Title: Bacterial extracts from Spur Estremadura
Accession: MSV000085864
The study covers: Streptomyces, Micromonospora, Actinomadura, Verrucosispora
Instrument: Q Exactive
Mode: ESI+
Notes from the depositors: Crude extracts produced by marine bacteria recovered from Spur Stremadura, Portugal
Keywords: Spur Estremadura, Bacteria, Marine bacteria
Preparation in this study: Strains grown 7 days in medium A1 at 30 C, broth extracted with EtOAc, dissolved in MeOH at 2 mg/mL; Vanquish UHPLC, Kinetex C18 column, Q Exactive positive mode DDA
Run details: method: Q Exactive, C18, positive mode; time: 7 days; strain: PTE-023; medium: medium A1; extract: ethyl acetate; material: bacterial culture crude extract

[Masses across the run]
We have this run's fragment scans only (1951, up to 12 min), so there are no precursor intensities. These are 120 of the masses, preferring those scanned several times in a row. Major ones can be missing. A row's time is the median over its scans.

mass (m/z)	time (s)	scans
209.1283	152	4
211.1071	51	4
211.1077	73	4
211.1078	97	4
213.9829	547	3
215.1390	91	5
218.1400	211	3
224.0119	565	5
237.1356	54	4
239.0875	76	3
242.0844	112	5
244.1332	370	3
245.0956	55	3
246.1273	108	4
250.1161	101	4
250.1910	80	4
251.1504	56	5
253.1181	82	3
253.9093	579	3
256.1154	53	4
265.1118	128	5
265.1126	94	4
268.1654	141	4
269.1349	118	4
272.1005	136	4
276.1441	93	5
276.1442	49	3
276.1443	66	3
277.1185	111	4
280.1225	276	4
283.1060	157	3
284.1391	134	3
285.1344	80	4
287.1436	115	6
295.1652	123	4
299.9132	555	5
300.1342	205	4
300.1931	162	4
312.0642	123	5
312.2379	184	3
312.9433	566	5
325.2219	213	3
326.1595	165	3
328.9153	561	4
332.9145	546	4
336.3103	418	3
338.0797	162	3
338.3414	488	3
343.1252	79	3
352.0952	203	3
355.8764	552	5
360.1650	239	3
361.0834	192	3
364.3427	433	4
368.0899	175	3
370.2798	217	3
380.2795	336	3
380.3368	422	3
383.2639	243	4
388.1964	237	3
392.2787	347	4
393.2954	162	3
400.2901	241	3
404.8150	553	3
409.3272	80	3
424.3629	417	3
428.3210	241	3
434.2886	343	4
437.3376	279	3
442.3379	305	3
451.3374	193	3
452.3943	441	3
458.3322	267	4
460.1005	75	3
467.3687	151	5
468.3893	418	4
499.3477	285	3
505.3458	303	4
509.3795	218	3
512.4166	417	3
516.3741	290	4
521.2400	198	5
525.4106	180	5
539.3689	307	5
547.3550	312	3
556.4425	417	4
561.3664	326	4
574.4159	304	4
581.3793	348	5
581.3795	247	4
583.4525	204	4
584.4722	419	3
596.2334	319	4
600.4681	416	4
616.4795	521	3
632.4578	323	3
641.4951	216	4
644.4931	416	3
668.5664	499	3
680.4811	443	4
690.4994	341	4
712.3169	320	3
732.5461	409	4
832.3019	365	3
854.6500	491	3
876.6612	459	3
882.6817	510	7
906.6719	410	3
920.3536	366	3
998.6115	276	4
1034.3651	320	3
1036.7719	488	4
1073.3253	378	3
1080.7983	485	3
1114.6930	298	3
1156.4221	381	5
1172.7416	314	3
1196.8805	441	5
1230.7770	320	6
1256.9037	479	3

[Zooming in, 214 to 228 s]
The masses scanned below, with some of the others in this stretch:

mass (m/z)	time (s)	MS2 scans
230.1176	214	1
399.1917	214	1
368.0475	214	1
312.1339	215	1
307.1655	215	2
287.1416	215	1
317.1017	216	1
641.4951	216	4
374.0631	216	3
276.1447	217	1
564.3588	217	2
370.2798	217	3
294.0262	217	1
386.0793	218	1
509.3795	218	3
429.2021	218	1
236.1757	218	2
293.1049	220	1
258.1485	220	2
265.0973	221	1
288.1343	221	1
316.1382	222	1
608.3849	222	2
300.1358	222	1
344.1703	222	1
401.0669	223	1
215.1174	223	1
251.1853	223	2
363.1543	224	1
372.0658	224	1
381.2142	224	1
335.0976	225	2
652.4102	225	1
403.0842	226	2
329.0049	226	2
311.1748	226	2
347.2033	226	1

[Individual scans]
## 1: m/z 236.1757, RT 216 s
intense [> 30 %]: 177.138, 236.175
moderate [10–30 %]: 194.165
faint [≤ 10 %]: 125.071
Ion formula C13H22N3O+; adduct and structure open. (p = 0.99).
Peak formulas, by exact mass: 125.071: C6H9N2O+; 177.138: C11H17N2+; 194.165: C11H20N3+; 236.175: C13H22N3O+ (precursor)

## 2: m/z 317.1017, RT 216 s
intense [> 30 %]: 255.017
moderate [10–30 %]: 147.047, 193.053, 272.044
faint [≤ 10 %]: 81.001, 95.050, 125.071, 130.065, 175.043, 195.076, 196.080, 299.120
Neutral losses: C2H7N to 272.044. Small ions: 130.065 C9H8N+, 95.050 C6H7O+. No formula scored well. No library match.

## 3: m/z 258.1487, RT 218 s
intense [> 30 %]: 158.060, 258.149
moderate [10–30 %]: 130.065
Likely formula C16H19NO2 ([M+H]+, ion C16H20NO2+). (p = 0.95).
Peak formulas, by exact mass: 130.065: C9H8N+; 158.060: C10H8NO+; 258.149: C16H20NO2+ (precursor)

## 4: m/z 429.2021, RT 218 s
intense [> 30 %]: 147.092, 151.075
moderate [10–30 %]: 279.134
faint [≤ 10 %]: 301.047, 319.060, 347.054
Ranked ion formulas (unconfirmed): C23H29N2O6+, score 0.59. If right, neutral C23H28N2O6, [M+H]+. If C23H29N2O6+: fragments: 301.047 C14H9N2O6+, 279.134 C14H19N2O4+, 151.075 C9H11O2+, 147.092 C9H11N2+. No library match.

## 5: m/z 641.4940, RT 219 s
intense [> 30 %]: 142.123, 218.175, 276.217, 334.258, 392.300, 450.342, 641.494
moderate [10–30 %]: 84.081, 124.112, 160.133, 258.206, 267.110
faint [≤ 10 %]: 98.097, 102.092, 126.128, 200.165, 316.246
Best ion formula, uncertain: C32H69N2O10+. (p = 0.53).
Peak formulas, by exact mass: 84.081: C5H10N+; 98.097: C6H12N+; 102.092: C5H12NO+; 124.112: C8H14N+; 126.128: C8H16N+; 142.123: C8H16NO+; 160.133: C8H18NO2+; 200.165: C11H22NO2+; 218.175: C11H24NO3+; 258.206: C14H28NO3+; 267.110: C13H17NO5+•; 276.217: C14H30NO4+; 334.258: C17H36NO5+; 392.300: C20H42NO6+; 450.342: C23H48NO7+; 641.494: C32H69N2O10+ (precursor)

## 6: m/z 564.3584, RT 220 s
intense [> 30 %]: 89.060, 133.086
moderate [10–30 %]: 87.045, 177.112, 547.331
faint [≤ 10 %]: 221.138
Level 2: dodecaethylene glycol | C24H50O13 | [M+NH4]+ | O(CCO)CCOCCOCCOCCOCCOCCOCCOCCOCCOCCOCCO. Belongs to Organooxygen compounds.
Peak formulas, by exact mass: 87.045: C4H7O2+; 89.060: C4H9O2+ (*CCOCCO); 133.086: C6H13O3+ (*CCOCCOCCO); 177.112: C8H17O4+ (*CCOCCOCCOCCO); 221.138: C10H21O5+ (*CCOCCOCCOCCOCCO); 547.331: C24H51O13+

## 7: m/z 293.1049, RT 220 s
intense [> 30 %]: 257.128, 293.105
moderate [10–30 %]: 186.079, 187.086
Likely formula C15H17ClN2O2 ([M+H]+, ion C15H18ClN2O2+). (p = 0.72).
Peak formulas, by exact mass: 186.079: C11H10N2O+•; 187.086: C11H11N2O+; 257.128: C15H17N2O2+; 293.105: C15H18ClN2O2+ (precursor)
Chance of each structure for C15H17ClN2O2 [M+H]+: CC(C)(Cl)C(O)C1CCn2c1nc1ccccc1c2=O (in silico), p=0.15; other, p=0.85

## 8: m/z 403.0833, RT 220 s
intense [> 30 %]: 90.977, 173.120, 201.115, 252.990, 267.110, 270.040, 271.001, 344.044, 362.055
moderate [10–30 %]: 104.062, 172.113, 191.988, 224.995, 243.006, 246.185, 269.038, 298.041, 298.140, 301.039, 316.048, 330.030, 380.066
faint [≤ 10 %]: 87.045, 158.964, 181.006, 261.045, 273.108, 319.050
Small ions: 172.113 C12H14N+, 87.045 C4H7O2+. No formula scored well. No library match.

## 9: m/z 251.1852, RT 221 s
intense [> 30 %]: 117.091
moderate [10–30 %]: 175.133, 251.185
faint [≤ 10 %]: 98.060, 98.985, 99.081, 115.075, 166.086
Likely formula C12H26O5 ([M+H]+, ion C12H27O5+). (p = 0.98). Class: Organooxygen compounds.
Peak formulas, by exact mass: 99.081: C6H11O+; 115.075: C6H11O2+; 117.091: C6H13O2+; 175.133: C9H19O3+; 251.185: C12H27O5+ (precursor)
Chance of each structure for C12H26O5 [M+H]+: CC(O)COCC(C)OC(C)COCC(C)O, p=0.29; Tetrapropylene glycol, CC(O)COC(C)COC(C)COC(C)CO, p=0.18; CC(O)COC(C)COCC(C)OCC(C)O, p=0.17; 1-[2-[2-(2-hydroxypropoxy)propoxy]propoxy]propan-2-ol, CC(O)COCC(C)OCC(C)OCC(C)O, p=0.09; 3-[3-[3-(3-hydroxypropoxy)propoxy]propoxy]propan-1-ol, OCCCOCCCOCCCOCCCO, p=0.09; other, p=0.18

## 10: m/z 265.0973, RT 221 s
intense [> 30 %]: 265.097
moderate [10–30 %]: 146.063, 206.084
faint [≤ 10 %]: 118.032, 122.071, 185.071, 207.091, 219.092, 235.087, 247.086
Best ion formula, uncertain: C16H13N2O2+. (p = 0.58).
Peak formulas, by exact mass: 185.071: C11H9N2O+; 206.084: C14H10N2+•; 207.091: C14H11N2+; 219.092: C15H11N2+; 235.087: C15H11N2O+; 247.086: C16H11N2O+; 265.097: C16H13N2O2+ (precursor)

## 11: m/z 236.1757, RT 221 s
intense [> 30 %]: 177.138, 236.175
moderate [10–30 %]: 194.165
Ion formula C13H22N3O+; adduct and structure open. (p = 0.99).
Peak formulas, by exact mass: 177.138: C11H17N2+; 194.165: C11H20N3+; 236.175: C13H22N3O+ (precursor)

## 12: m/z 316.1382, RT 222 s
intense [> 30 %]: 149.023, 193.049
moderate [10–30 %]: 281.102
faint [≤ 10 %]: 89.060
Likely formula C14H18O7 ([M+NH4]+, ion C14H22NO7+). (p = 1.00). Class: Benzene and substituted derivatives.
Peak formulas, by exact mass: 89.060: C4H9O2+; 149.023: C8H5O3+; 281.102: C14H17O6+
Chance of each structure for C14H18O7 [M+NH4]+: 4-[2-[2-(2-hydroxyethoxy)ethoxy]ethoxycarbonyl]benzoic acid, O=C(O)c1ccc(C(=O)OCCOCCOCCO)cc1, p=0.08; 2-[2-[2-(2-hydroxyethoxy)ethoxy]ethoxycarbonyl]benzoic acid, O=C(O)c1ccccc1C(=O)OCCOCCOCCO, p=0.07; O=C(OCCO)c1ccccc1C(=O)OCCOCCO (in silico), p=0.04; other, p=0.81

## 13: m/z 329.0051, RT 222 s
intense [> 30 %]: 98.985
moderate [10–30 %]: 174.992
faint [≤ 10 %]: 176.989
Likely formula C10H14N2O4S2 ([M+K]+, ion C10H14KN2O4S2+). (p = 1.00). Class: Benzene and substituted derivatives.
Peak formulas, by exact mass: 98.985: C2H4KO2+; 176.989: C6H6KN2S+

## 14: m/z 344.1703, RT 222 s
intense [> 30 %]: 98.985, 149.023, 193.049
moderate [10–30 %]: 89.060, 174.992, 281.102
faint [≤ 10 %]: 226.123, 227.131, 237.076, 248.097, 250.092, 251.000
Best ion formula, uncertain: C16H26NO7+. (p = 0.68).
Peak formulas, by exact mass: 89.060: C4H9O2+; 149.023: C8H5O3+; 226.123: C15H16NO+; 250.092: C9H16NO7+; 281.102: C14H17O6+

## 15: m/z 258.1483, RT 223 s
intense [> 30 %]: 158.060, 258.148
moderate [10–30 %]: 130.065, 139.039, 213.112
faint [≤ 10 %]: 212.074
Likely formula C16H19NO2 ([M+H]+, ion C16H20NO2+). (p = 0.94).
Peak formulas, by exact mass: 130.065: C9H8N+; 158.060: C10H8NO+; 258.148: C16H20NO2+ (precursor)

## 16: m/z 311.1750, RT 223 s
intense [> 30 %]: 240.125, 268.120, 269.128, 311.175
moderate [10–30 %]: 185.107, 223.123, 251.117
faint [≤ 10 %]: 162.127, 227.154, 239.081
Likely formula C19H22N2O2 ([M+H]+, ion C19H23N2O2+). (p = 0.81).
Peak formulas, by exact mass: 162.127: C11H16N+; 185.107: C12H13N2+; 223.123: C15H15N2+; 227.154: C15H19N2+; 239.081: C14H11N2O2+; 240.125: C15H16N2O+•; 251.117: C16H15N2O+; 268.120: C16H16N2O2+•; 269.128: C16H17N2O2+; 311.175: C19H23N2O2+ (precursor)

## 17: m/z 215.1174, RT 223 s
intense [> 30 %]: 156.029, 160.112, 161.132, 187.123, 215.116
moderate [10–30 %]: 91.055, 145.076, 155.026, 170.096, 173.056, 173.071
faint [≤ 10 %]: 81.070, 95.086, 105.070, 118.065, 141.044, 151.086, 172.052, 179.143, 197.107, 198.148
Likely formula C13H14N2O ([M+H]+, ion C13H15N2O+). (p = 0.81).
Peak formulas, by exact mass: 81.070: C6H9+; 91.055: C7H7+; 95.086: C7H11+; 105.070: C8H9+; 118.065: C8H8N+; 145.076: C9H9N2+; 151.086: C8H11N2O+; 160.112: C11H14N+; 170.096: C12H12N+; 173.071: C10H9N2O+; 187.123: C12H15N2+; 197.107: C13H13N2+; 215.116: C13H15N2O+ (precursor)

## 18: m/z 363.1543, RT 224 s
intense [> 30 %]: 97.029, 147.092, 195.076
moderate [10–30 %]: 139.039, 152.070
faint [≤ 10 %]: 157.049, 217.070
Small ions: 147.092 C9H11N2+, 97.029 C5H5O2+. Ranked ion formulas (unconfirmed): C18H23N2O6+, score 0.44. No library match.

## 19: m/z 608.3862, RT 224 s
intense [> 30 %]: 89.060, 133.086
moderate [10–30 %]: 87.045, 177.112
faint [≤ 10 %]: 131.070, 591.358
C26H54O14, [M+NH4]+: HO-PEG13-OH or an isomer (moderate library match). OCCOCCOCCOCCOCCOCCOCCOCCOCCOCCOCCOCCOCCO.
Peak formulas, by exact mass: 87.045: C4H7O2+; 89.060: C4H9O2+; 133.086: C6H13O3+; 177.112: C8H17O4+

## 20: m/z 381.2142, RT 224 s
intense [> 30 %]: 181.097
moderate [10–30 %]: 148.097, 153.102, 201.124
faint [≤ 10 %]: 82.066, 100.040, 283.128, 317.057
Small ions: 148.097 C6H14NO3+, 100.040 C4H6NO2+, 82.066 C5H8N+. No formula scored well. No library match.

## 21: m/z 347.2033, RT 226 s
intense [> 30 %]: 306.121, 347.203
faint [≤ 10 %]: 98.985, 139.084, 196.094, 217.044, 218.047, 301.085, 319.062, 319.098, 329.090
Best ion formula, uncertain: C15H32NaO7+. This ion alone may not settle the call.

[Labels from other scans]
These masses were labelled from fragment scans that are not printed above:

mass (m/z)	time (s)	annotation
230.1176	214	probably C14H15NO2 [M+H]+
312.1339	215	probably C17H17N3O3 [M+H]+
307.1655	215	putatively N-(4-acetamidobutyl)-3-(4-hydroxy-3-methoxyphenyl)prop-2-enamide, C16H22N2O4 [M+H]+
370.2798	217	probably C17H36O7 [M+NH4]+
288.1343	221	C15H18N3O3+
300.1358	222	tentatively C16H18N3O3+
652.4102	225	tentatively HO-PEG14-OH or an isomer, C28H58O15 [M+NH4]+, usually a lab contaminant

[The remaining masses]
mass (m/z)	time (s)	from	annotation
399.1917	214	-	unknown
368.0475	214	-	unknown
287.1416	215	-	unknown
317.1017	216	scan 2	unknown
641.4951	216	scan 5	tentatively C32H69N2O10+
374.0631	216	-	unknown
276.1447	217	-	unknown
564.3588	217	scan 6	putatively dodecaethylene glycol, C24H50O13 [M+NH4]+, usually a lab contaminant
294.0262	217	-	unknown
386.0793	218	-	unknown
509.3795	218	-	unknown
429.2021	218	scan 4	unknown
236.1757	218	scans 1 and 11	C13H22N3O+
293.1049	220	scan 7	probably C15H17ClN2O2 [M+H]+
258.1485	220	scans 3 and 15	probably C16H19NO2 [M+H]+
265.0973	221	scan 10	tentatively C16H13N2O2+
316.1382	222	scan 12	probably C14H18O7 [M+NH4]+
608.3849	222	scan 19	tentatively HO-PEG13-OH or an isomer, C26H54O14 [M+NH4]+, usually a lab contaminant
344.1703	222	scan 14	tentatively C16H26NO7+
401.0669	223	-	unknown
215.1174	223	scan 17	probably C13H14N2O [M+H]+
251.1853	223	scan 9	probably C12H26O5 [M+H]+
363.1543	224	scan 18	unknown
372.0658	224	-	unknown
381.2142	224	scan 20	unknown
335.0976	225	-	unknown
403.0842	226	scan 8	unknown
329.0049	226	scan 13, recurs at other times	probably C10H14N2O4S2 [M+K]+ (perhaps background, or a peak's tail)
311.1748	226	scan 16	probably C19H22N2O2 [M+H]+
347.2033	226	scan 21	tentatively C15H32NaO7+